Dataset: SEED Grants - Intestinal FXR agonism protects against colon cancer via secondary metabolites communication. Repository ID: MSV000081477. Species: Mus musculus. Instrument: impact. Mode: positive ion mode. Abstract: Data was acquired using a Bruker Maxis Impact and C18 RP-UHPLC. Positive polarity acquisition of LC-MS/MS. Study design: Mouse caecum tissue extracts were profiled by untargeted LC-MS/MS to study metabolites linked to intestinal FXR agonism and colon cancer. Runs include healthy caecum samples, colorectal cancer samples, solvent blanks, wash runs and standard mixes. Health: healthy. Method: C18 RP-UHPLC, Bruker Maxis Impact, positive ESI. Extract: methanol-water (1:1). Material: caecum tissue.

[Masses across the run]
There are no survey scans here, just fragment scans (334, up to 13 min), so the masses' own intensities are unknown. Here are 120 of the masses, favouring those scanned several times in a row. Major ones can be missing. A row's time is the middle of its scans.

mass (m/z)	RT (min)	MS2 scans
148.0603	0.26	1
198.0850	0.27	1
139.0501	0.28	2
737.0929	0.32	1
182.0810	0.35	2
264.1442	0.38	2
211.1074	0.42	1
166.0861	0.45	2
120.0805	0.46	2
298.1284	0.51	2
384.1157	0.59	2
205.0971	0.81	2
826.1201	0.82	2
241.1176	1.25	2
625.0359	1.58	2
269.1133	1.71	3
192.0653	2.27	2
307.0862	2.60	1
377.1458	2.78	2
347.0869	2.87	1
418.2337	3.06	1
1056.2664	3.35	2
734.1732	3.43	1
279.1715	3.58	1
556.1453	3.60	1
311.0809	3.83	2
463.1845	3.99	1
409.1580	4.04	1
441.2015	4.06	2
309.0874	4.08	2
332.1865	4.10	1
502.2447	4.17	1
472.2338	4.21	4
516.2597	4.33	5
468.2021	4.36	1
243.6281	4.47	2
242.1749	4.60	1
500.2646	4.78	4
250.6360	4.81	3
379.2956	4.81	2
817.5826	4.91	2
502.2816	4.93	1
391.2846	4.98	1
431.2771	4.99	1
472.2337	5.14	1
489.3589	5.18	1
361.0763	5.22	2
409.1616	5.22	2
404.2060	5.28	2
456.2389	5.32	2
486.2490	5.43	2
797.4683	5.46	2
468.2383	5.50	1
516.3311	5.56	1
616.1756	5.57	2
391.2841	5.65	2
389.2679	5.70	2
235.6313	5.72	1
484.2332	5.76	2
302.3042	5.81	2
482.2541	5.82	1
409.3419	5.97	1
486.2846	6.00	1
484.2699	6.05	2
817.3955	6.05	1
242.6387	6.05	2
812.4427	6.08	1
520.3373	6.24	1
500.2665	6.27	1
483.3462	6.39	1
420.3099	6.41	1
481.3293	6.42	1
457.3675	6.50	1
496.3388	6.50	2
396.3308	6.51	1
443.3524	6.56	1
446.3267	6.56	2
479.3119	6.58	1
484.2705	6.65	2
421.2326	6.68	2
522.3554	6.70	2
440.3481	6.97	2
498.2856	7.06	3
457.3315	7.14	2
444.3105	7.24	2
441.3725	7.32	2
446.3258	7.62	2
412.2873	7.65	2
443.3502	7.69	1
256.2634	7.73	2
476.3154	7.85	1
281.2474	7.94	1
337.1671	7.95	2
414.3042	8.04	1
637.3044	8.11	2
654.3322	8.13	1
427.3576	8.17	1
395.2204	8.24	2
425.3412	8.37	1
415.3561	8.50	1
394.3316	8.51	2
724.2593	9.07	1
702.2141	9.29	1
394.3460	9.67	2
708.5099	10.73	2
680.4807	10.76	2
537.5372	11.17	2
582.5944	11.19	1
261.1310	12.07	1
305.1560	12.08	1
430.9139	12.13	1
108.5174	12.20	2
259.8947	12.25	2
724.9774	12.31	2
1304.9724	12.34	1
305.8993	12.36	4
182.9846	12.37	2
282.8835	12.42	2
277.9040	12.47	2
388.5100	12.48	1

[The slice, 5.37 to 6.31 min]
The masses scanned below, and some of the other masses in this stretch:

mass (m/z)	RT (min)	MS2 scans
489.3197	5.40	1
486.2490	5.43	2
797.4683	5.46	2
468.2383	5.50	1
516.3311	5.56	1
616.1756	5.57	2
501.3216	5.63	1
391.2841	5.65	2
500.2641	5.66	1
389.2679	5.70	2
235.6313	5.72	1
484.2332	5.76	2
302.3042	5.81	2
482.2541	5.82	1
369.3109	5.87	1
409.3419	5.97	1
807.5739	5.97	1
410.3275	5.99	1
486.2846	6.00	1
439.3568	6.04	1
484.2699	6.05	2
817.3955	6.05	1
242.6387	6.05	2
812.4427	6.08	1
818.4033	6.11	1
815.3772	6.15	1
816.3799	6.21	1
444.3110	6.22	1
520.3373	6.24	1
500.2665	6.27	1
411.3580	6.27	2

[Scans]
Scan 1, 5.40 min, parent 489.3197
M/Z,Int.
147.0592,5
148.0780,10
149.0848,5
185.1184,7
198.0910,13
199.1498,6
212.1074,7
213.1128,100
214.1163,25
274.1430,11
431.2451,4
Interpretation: Ion formula probably C29H45O6+. A better scan would help confirm this.

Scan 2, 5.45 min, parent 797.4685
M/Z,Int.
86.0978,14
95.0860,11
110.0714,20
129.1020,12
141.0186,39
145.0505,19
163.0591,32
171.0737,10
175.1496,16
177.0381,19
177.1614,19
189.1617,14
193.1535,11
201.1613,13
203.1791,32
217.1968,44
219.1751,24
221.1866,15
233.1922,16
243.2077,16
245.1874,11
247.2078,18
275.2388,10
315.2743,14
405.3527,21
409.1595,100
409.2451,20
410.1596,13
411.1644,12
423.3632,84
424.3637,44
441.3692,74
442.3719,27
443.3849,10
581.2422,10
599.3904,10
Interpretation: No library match. No confident formula. By mass alone: 145.0505 C7H5N4+, 129.1020 C6H13N2O+.

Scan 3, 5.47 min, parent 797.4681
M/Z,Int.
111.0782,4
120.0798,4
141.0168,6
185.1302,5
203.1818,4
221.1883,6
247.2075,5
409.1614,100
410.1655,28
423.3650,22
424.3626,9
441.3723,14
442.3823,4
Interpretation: Ion formula C42H69O14+; adduct and structure open. A better scan would help confirm this.

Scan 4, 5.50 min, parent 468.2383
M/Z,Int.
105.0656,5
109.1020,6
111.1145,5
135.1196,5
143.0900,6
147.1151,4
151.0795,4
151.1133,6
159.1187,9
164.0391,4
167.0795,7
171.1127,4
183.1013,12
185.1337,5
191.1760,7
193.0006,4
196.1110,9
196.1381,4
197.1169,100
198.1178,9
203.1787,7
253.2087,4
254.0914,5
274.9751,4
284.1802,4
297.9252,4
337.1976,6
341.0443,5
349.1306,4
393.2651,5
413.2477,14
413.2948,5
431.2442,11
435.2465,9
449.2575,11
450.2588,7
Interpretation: Ion formula probably C27H34NO6+.
Fragment ions:
183.1013 C10H15O3+
196.1110 C14H14N+
197.1169 C11H17O3+
203.1787 C15H23+

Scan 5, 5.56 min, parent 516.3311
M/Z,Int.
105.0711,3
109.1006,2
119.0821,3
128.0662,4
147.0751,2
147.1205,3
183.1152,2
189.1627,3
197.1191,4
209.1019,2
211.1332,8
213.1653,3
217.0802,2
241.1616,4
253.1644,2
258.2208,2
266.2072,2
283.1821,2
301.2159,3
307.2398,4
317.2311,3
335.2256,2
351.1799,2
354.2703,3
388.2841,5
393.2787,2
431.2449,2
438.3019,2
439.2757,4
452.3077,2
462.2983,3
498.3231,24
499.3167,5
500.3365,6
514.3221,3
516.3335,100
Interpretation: Ion formula probably C30H46NO6+. A better scan would help confirm this.

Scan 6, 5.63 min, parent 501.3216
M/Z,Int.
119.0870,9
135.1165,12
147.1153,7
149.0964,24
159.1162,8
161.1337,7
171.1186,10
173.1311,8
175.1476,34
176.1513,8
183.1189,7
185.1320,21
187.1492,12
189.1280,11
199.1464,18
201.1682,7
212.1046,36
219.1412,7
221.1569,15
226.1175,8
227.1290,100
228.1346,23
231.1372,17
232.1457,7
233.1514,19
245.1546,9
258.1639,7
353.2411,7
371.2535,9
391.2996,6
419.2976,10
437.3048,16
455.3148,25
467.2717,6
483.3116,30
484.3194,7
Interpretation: Likely formula C30H44O6 ([M+H]+, ion C30H45O6+).

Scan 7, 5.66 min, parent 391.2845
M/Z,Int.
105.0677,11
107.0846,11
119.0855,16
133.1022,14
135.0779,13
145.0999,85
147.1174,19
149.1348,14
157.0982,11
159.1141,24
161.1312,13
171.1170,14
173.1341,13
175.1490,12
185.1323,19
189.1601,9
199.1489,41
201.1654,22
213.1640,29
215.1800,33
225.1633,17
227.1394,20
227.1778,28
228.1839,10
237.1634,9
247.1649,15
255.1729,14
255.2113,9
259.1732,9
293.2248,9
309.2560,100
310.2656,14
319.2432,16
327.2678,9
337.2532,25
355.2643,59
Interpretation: Ion formula C24H39O4+; adduct and structure open. A better scan would help confirm this.

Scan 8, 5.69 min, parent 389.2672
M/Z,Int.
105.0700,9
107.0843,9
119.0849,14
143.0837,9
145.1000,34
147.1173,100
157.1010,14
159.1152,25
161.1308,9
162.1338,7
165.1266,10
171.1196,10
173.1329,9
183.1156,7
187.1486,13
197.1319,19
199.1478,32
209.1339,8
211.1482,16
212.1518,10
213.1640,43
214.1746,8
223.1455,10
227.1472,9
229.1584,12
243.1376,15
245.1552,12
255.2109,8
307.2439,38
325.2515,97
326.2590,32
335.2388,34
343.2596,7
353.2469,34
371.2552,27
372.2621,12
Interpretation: [M+H]+ of C24H36O4; best candidate, uncertain: 3,12-Diketocholanic acid, CC(CCC(=O)O)C1CCC2C3CCC4CC(=O)CCC4(C)C3CC(=O)C12C. Likely class: Steroids and steroid derivatives.
Fragment ions:
105.0700 C8H9+
107.0843 C8H11+
119.0849 C9H11+
145.1000 C11H13+
147.1173 C11H15+
157.1010 C12H13+
165.1266 C11H17O+
173.1329 C13H17+
183.1156 C14H15+
187.1486 C14H19+
197.1319 C15H17+ (loss of C9H20O4)
199.1478 C15H19+ (loss of C9H18O4)
211.1482 C16H19+ (loss of C8H18O4)
213.1640 C16H21+ (loss of C8H16O4)
229.1584 C16H21O+ (loss of C8H16O3)
243.1376 C16H19O2+ (loss of C8H18O2)
255.2109 C19H27+ (loss of C5H10O4)
325.2515 C23H33O+ (loss of CH2O2 + H2O)
326.2590 C23H34O+•
353.2469 C24H33O2+ (loss of 2 H2O)
Structure candidates for C24H36O4 [M+H]+, most likely first:
67% 3,12-Diketocholanic acid, CC(CCC(=O)O)C1CCC2C3CCC4CC(=O)CCC4(C)C3CC(=O)C12C
3% 7,12-Dioxo-5beta-cholan-24-oic acid, CC(CCC(=O)O)C1CCC2C3C(=O)CC4CCCCC4(C)C3CC(=O)C12C
30% other

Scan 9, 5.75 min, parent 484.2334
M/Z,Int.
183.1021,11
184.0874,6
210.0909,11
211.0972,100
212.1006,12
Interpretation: Tentatively CN(C(=O)Oc1cccc(-c2ccc(N3CCOCC3)cc2)c1)C1(c2ccnc(C#N)n2)CCCC1 or a related isomer (C28H29N5O3, [M+H]+).
Fragment ions:
183.1021 C10H15O3+
184.0874 C11H10N3+
210.0909 C14H12NO+
211.0972 C12H11N4+

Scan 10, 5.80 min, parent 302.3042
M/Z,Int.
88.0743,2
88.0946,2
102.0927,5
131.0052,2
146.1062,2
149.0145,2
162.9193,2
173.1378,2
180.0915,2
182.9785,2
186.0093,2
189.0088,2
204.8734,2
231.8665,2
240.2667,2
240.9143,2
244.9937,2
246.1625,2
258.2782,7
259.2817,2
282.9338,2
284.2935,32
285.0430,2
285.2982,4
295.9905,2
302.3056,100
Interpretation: Ion formula C18H40NO2+; adduct and structure open. A better scan would help confirm this.
Fragment ions:
258.2782 C16H36NO+ (loss of C2H4O)
284.2935 C18H38NO+ (loss of H2O)
302.3056 C18H40NO2+ (precursor)

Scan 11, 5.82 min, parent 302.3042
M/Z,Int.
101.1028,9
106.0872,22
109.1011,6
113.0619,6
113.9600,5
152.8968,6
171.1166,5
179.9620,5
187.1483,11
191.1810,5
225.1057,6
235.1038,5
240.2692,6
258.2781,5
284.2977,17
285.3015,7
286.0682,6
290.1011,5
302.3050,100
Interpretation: Ion formula C18H40NO2+; adduct and structure open. A better scan would help confirm this.

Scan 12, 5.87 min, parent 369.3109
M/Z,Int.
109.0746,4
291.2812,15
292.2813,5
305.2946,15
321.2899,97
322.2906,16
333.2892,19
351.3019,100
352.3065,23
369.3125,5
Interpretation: Ion formula probably C21H41N2O3+. A better scan would help confirm this.

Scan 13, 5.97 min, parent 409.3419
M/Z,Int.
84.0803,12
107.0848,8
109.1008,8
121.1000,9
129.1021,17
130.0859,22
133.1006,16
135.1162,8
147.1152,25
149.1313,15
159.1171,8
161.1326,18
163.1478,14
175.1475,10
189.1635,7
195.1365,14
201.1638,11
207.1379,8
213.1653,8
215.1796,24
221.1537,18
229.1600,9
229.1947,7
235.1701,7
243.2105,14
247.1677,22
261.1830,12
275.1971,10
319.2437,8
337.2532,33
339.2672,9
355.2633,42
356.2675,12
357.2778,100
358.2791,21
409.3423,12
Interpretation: Ion formula probably C24H45N2O3+. Much of the strong signal is not assigned to this ion.

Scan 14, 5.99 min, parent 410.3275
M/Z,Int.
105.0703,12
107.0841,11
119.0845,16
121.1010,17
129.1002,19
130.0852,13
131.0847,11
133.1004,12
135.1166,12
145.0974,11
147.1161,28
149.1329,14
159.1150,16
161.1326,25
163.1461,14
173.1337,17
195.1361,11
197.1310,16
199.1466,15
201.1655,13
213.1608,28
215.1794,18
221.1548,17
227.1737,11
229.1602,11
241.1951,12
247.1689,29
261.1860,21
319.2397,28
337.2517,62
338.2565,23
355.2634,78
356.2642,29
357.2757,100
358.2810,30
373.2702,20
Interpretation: Ion formula C24H44NO4+; adduct and structure open. A better scan would help confirm this. Much of the strong signal is not assigned to this ion.

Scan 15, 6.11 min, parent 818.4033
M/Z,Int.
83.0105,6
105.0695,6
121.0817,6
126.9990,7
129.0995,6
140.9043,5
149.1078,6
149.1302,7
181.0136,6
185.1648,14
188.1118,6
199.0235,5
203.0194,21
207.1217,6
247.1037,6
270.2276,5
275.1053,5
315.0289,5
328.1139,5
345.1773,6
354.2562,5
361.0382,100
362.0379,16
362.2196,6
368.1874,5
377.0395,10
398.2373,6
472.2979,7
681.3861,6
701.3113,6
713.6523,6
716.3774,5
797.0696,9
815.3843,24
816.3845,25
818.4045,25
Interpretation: Ion formula probably C41H62NaO15+. What was isolated is the M+1 isotope of that ion.

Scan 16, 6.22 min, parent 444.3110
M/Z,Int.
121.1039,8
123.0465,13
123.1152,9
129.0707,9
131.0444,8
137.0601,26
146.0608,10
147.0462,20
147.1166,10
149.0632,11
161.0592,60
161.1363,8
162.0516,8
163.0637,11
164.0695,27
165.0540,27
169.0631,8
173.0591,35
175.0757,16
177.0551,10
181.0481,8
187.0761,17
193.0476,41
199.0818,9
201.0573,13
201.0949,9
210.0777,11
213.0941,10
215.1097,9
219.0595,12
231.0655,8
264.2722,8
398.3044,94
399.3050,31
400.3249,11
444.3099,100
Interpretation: Likely formula C27H41NO4 ([M+H]+, ion C27H42NO4+).
Fragment ions:
137.0601 C8H9O2+
147.1166 C11H15+
161.0592 C10H9O2+
164.0695 C9H10NO2+
165.0540 C9H9O3+
173.0591 C11H9O2+
175.0757 C11H11O2+
177.0551 C10H9O3+
231.0655 C13H11O4+
398.3044 C26H40NO2+ (loss of CH2O2)
444.3099 C27H42NO4+ (precursor)
Structure candidates for C27H41NO4 [M+H]+, most likely first:
19% CCC=CCC=CCC=CCCCCCCCCNC(Cc1ccc(O)c(O)c1)C(=O)O (in silico)
81% other

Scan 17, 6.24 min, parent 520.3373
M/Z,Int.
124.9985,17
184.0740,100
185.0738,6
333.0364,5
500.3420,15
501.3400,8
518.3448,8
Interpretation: Ion formula probably C26H51NO7P+. A better scan would help confirm this.

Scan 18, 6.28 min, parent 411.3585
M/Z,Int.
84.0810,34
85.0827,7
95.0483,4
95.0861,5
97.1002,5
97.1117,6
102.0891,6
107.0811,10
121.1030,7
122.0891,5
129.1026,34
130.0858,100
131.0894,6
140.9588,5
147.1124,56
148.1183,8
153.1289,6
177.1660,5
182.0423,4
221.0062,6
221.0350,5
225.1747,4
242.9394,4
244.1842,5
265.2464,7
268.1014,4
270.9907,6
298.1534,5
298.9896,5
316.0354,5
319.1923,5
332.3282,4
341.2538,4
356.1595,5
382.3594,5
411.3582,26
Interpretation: Likely formula C24H46N2O3 ([M+H]+, ion C24H47N2O3+). Likely class: Carboxylic acids and derivatives. A better scan would help confirm this.
Fragment ions:
84.0810 C5H10N+
95.0483 C6H7O+
95.0861 C7H11+
97.1002 C7H13+
107.0811 C3H11N2O2+
129.1026 C6H13N2O+
130.0858 C6H12NO2+
147.1124 C6H15N2O2+
411.3582 C24H47N2O3+ (precursor)

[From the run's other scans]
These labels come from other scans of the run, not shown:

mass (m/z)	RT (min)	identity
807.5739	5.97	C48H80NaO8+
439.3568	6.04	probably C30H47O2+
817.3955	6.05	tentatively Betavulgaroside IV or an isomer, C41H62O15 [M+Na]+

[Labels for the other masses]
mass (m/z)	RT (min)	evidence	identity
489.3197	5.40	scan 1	tentatively C29H45O6+
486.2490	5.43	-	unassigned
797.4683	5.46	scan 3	probably C42H69O14+
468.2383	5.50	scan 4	tentatively C27H34NO6+
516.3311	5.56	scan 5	tentatively C30H46NO6+
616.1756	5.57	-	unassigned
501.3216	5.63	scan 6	probably C30H44O6 [M+H]+
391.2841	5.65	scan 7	probably C24H39O4+
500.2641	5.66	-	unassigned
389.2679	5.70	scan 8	tentatively 3,12-Diketocholanic acid, C24H36O4 [M+H]+
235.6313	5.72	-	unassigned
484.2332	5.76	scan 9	tentatively CN(C(=O)Oc1cccc(-c2ccc(N3CCOCC3)cc2)c1)C1(c2ccnc(C#N)n2)CCCC1 or an isomer, C28H29N5O3 [M+H]+
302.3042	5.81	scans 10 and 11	probably C18H40NO2+
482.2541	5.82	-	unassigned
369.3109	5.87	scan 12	tentatively C21H41N2O3+
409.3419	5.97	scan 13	tentatively C24H45N2O3+ (the spectrum may be mixed)
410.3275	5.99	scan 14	probably C24H44NO4+ (the spectrum may be mixed)
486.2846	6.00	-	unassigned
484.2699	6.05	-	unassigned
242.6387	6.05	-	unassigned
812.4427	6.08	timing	probably [M+NH4]+ of the molecule that gives 817.3955 (tentatively Betavulgaroside IV or an isomer)
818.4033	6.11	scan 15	perhaps an isotope peak of C41H62NaO15+
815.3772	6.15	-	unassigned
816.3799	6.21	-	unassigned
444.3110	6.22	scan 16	probably C27H41NO4 [M+H]+
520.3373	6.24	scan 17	tentatively C26H51NO7P+
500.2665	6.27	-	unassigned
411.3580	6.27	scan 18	probably C24H46N2O3 [M+H]+

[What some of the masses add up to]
- At 6.05 min, 2 masses probably come from one molecule, tentatively Betavulgaroside IV or an isomer (C41H62O15): 817.3955 [M+Na]+ and 812.4427 [M+NH4]+.